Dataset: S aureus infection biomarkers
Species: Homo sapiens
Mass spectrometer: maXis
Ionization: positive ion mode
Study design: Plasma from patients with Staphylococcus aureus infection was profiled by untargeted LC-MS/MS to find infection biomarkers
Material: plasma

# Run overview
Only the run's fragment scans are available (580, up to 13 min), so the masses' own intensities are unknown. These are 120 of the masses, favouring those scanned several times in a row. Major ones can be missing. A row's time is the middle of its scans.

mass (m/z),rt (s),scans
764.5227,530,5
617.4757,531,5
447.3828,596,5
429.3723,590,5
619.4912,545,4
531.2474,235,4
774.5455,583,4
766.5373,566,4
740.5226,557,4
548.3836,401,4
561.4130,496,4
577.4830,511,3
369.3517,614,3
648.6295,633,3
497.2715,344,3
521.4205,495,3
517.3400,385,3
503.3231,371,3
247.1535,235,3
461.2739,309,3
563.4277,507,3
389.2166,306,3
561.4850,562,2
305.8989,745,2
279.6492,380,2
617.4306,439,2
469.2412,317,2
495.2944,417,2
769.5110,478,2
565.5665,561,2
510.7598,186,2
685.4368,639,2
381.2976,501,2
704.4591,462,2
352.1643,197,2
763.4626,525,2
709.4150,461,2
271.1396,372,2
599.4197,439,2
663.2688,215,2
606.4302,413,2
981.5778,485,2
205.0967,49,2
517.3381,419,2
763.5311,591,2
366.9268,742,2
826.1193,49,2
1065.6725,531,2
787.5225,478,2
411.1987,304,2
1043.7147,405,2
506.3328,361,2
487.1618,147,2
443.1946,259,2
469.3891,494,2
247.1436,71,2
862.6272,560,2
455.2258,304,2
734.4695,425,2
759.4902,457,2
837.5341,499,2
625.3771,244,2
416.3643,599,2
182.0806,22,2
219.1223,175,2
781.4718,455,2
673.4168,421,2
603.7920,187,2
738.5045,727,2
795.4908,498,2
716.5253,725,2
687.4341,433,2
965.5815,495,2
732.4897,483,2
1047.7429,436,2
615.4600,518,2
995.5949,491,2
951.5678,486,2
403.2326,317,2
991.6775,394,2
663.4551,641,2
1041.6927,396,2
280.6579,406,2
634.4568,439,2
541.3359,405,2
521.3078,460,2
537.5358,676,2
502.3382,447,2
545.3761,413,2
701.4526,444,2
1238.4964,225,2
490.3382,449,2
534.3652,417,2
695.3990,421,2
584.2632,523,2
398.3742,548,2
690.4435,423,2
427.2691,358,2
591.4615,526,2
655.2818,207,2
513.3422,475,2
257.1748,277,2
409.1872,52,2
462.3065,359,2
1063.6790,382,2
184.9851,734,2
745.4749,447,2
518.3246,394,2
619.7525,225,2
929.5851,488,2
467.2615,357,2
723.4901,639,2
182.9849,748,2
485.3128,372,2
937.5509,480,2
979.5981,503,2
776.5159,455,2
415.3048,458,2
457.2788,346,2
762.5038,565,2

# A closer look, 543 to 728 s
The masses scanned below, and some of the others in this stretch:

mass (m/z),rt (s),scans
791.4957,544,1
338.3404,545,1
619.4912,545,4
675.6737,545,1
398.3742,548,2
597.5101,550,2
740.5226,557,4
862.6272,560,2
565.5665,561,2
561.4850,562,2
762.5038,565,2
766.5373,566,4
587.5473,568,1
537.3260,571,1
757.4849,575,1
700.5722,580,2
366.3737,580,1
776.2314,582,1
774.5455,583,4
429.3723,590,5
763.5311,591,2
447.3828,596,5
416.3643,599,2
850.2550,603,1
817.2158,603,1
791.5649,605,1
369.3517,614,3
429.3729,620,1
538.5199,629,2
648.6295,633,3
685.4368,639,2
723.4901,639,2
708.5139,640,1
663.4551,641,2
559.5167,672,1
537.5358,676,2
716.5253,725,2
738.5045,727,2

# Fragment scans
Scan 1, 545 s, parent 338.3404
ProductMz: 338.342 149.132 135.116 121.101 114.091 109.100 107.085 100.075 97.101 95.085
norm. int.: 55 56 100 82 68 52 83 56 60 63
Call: Level 3: C22H43NO | [M+H]+ | FA 22:1 amide or isomer. Class: fatty acid amide.
Peaks: 95.085 = C7H11+; 97.101 = C7H13+; 100.075 = C5H10NO+; 107.085 = C8H11+; 109.100 = C8H13+; 114.091 = C6H12NO+; 121.101 = C9H13+; 135.116 = C10H15+; 149.132 = C11H17+; 338.342 = C22H44NO+ precursor

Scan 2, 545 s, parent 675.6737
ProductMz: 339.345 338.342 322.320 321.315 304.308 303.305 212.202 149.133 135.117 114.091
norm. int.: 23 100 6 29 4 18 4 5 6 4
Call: Comes out with scan 1, and the two masses fit one molecule, C22H43NO, as [M+H]+ there and [2M+H]+ here. That would make the ion C44H87N2O2+.
Peaks: 135.117 = C10H15+; 149.133 = C11H17+; 212.202 = C13H26NO+; 303.305 = C22H39+; 321.315 = C22H41O+; 338.342 = C22H44NO+

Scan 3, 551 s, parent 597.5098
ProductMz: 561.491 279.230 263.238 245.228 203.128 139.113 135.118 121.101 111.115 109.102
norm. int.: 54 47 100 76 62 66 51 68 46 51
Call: Ion formula C36H69O6+; adduct and structure open. (p = 0.91).
Peaks: 109.102 = C8H13+; 111.115 = C8H15+; 121.101 = C9H13+; 135.118 = C10H15+; 139.113 = C9H15O+; 203.128 = C10H19O4+; 263.238 = C18H31O+; 279.230 = C18H31O2+; 561.491 = C36H65O4+ (loss of 2 H2O)

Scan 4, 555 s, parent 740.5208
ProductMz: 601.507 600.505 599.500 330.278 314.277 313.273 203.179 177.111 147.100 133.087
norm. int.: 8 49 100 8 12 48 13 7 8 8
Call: Fragments are those of a phosphatidylethanolamine. Mass fits PE 36:4, C41H74NO8P, as [M+H]+. Only the total of carbons and double bonds is known.
Peaks: 147.100 = C7H15O3+; 203.179 = C15H23+; 313.273 = C19H37O3+; 330.278 = C22H36NO+; 599.500 = C39H67O4+

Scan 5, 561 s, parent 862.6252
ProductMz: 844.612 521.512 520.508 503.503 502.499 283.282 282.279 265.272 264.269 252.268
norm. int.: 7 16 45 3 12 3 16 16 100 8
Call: [M+H]+ of Hex2Cer 18:1;O2/16:0, C46H87NO13; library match, given at the level the spectrum supports. Compound class: dihexosylceramide.
Peaks: 252.268 = C17H34N+; 264.269 = C18H34N+; 282.279 = C18H36NO+; 502.499 = C34H64NO+; 520.508 = C34H66NO2+; 844.612 = C46H86NO12+ (loss of H2O)

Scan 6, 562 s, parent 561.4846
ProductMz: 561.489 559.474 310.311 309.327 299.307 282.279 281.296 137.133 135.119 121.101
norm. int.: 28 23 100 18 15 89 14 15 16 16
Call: Small ions: 137.133 C10H17+, 121.101 C9H13+.

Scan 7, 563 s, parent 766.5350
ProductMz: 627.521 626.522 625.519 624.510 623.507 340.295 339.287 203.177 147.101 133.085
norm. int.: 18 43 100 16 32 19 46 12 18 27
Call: phosphatidylethanolamine; PE 38:5; C43H76NO8P; [M+H]+. Only the total of carbons and double bonds is known.
Peaks: 147.101 = C7H15O3+; 203.177 = C15H23+; 339.287 = C21H39O3+; 625.519 = C41H69O4+

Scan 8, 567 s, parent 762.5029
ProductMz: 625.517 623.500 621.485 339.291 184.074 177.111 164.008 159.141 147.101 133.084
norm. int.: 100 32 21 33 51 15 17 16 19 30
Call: Best ion formula, uncertain: C43H73NO8P+. (p = 0.76). Likely class: Glycerophospholipids.
Peaks: 147.101 = C7H15O3+; 164.008 = C4H7NO4P+; 621.485 = C41H65O4+; 623.500 = C41H67O4+; 625.517 = C41H69O4+

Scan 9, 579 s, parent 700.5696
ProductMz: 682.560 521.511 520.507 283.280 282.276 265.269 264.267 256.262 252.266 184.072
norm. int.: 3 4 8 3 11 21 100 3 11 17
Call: Level 3: HexCer 18:1;O2/16:0 | C40H77NO8 | [M+H]+.
Peaks: 252.266 = C17H34N+; 264.267 = C18H34N+; 282.276 = C18H36NO+; 520.507 = C34H66NO2+; 521.511 = C38H65+

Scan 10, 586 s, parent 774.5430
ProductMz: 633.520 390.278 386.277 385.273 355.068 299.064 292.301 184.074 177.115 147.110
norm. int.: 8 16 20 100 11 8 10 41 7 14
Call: Ion formula C45H77NO7P+; adduct and structure open. (p = 1.00). Likely class: Glycerophospholipids.
Peaks: 292.301 = C20H38N+

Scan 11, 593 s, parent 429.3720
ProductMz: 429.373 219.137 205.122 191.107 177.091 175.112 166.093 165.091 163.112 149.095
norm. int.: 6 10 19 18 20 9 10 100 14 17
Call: Ion formula C29H49O2+; adduct and structure open. (p = 0.99). Likely class: Prenol lipids.
Peaks: 149.095 = C10H13O+; 163.112 = C11H15O+; 165.091 = C10H13O2+; 175.112 = C12H15O+; 177.091 = C11H13O2+; 191.107 = C12H15O2+; 205.122 = C13H17O2+; 219.137 = C14H19O2+; 429.373 = C29H49O2+ precursor
Chance of each structure: Cc1c(C)c2c(c(C)c1O)C=CC(C)(CCCC(C)CCCC(C)CCCC(C)C)O2 as [M+H]+: 12%; Tocopherylquinone, CC1=C(C)C(=O)C(CCC(C)(O)CCCC(C)CCCC(C)CCCC(C)C)=C(C)C1=O as [M+H-H2O]+: 9%; Cc1c(C)c2c(c(C)c1O)CCC(C)(CCCC(C)CCCC(C)CCCC(C)(C)O)O2 as [M+H-H2O]+: 4%; 13-hydroxy-alpha-tocopherol, Cc1c(C)c2c(c(C)c1O)CCC(C)(CCCC(C)CCCC(C)CCCC(C)CO)O2 as [M+H-H2O]+: 3%; not listed: 72%

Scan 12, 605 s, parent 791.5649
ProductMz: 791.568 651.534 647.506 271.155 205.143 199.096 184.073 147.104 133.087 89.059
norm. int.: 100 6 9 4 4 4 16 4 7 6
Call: Small ions: 89.059 C4H9O2+. Commonly read as 89.059 (polyethylene glycol unit), though other structures fit.

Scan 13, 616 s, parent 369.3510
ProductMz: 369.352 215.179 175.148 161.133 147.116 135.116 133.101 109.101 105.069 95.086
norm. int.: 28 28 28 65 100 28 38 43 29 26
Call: Ion formula C27H45+; adduct and structure open. (p = 1.00). Likely class: Steroids and steroid derivatives.
Peaks: 95.086 = C7H11+; 105.069 = C8H9+; 109.101 = C8H13+; 133.101 = C10H13+; 135.116 = C10H15+; 147.116 = C11H15+; 161.133 = C12H17+; 175.148 = C13H19+; 215.179 = C16H23+; 369.352 = C27H45+ precursor

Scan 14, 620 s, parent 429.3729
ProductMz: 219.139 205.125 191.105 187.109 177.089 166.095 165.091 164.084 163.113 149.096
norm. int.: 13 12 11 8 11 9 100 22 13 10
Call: Ion formula C29H49O2+; adduct and structure open. (p = 0.96).
Peaks: 149.096 = C10H13O+; 163.113 = C11H15O+; 165.091 = C10H13O2+; 177.089 = C11H13O2+; 187.109 = C13H15O+; 191.105 = C12H15O2+; 219.139 = C14H19O2+

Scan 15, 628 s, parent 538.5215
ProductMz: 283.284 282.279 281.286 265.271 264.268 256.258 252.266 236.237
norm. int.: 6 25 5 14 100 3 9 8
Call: Lipid: Cer 18:1;O2/16:0 (C34H67NO3, [M+H]+).
Peaks: 236.237 = C16H30N+; 252.266 = C17H34N+; 264.268 = C18H34N+; 282.279 = C18H36NO+

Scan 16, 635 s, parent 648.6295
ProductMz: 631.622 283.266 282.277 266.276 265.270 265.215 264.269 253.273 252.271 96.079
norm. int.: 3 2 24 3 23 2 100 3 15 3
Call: Level 3: Cer 18:1;O2/24:1 | C42H81NO3 | [M+H]+.
Peaks: 264.269 = C18H34N+; 282.277 = C18H36NO+

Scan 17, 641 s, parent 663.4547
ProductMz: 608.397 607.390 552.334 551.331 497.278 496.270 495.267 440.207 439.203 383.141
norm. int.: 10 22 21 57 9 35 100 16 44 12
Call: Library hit: Tris(2,4-di-tert-butylphenyl)phosphate; C42H63O4P; [M+H]+; CC(C)(C)c1ccc(OP(=O)(Oc2ccc(C(C)(C)C)cc2C(C)(C)C)Oc2ccc(C(C)(C)C)cc2C(C)(C)C)c(C(C)(C)C)c1. Class: Organic phosphoric acids and derivatives.
Peaks: 383.141 = C22H24O4P+; 439.203 = C26H32O4P+; 495.267 = C30H40O4P+; 497.278 = C30H42O4P+; 551.331 = C34H48O4P+; 607.390 = C38H56O4P+ (loss of C4H8)

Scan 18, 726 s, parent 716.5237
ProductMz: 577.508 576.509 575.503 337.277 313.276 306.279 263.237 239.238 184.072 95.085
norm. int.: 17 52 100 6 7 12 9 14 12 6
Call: Ion formula C39H75NO8P+; adduct and structure open. (p = 1.00). Likely class: Glycerophospholipids.
Peaks: 95.085 = C7H11+; 184.072 = C5H15NO4P+; 239.238 = C16H31O+; 263.237 = C18H31O+; 306.279 = C20H36NO+; 575.503 = C37H67O4+; 576.509 = C33H71NO4P+

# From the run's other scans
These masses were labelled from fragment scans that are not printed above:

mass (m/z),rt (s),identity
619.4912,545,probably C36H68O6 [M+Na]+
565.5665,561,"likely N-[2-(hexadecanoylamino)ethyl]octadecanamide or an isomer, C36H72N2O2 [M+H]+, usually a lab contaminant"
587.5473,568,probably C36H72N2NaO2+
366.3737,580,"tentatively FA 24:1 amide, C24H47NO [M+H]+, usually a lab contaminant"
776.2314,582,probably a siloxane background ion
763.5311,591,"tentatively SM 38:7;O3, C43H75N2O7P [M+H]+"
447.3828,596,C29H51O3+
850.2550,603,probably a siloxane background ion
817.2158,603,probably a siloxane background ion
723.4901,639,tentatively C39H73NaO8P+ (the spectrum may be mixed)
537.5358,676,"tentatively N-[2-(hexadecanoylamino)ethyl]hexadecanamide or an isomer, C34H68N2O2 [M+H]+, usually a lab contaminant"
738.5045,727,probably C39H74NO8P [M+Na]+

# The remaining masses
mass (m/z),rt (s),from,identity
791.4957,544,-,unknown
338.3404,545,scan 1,"tentatively FA 22:1 amide or an isomer, C22H43NO [M+H]+, usually a lab contaminant"
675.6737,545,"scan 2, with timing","probably [2M+H]+ of the molecule that gives 338.3404 (tentatively FA 22:1 amide or an isomer), usually a lab contaminant"
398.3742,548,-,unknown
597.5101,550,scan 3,C36H69O6+
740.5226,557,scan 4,"PE 36:4, C41H74NO8P [M+H]+"
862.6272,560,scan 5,"putatively Hex2Cer 18:1;O2/16:0, C46H87NO13 [M+H]+"
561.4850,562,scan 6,unknown
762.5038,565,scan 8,tentatively C43H73NO8P+
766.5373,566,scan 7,"PE 38:5, C43H76NO8P [M+H]+"
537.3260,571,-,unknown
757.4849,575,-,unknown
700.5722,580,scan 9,"HexCer 18:1;O2/16:0, C40H77NO8 [M+H]+"
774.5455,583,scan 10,C45H77NO7P+
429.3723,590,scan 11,C29H49O2+
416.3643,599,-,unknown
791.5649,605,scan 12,unknown
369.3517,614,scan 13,C27H45+
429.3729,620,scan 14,C29H49O2+
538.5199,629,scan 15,"Cer 18:1;O2/16:0, C34H67NO3 [M+H]+"
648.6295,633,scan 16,"Cer 18:1;O2/24:1, C42H81NO3 [M+H]+"
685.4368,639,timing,"probably [M+Na]+ of the molecule that gives 663.4551 (putatively Tris(2,4-di-tert-butylphenyl)phosphate), usually a lab contaminant"
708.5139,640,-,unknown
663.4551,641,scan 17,"putatively Tris(2,4-di-tert-butylphenyl)phosphate, C42H63O4P [M+H]+, usually a lab contaminant"
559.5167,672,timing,"probably [M+Na]+ of the molecule that gives 537.5358 (tentatively N-[2-(hexadecanoylamino)ethyl]hexadecanamide or an isomer), usually a lab contaminant"
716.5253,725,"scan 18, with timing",probably [M+H]+ of the molecule that gives 738.5045 (C39H74NO8P)

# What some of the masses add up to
- At 545 s, 2 masses probably come from one molecule, tentatively FA 22:1 amide or an isomer (C22H43NO), usually a lab contaminant: 338.3404 [M+H]+ and 675.6737 [2M+H]+.
- At 641 s, 2 masses probably come from one molecule, putatively Tris(2,4-di-tert-butylphenyl)phosphate (C42H63O4P), usually a lab contaminant: 663.4551 [M+H]+ and 685.4368 [M+Na]+.
- At 676 s, 2 masses probably come from one molecule, tentatively N-[2-(hexadecanoylamino)ethyl]hexadecanamide or an isomer (C34H68N2O2), usually a lab contaminant: 537.5358 [M+H]+ and 559.5167 [M+Na]+.
- At 727 s, 2 masses probably come from one molecule, C39H74NO8P: 738.5045 [M+Na]+ and 716.5253 [M+H]+.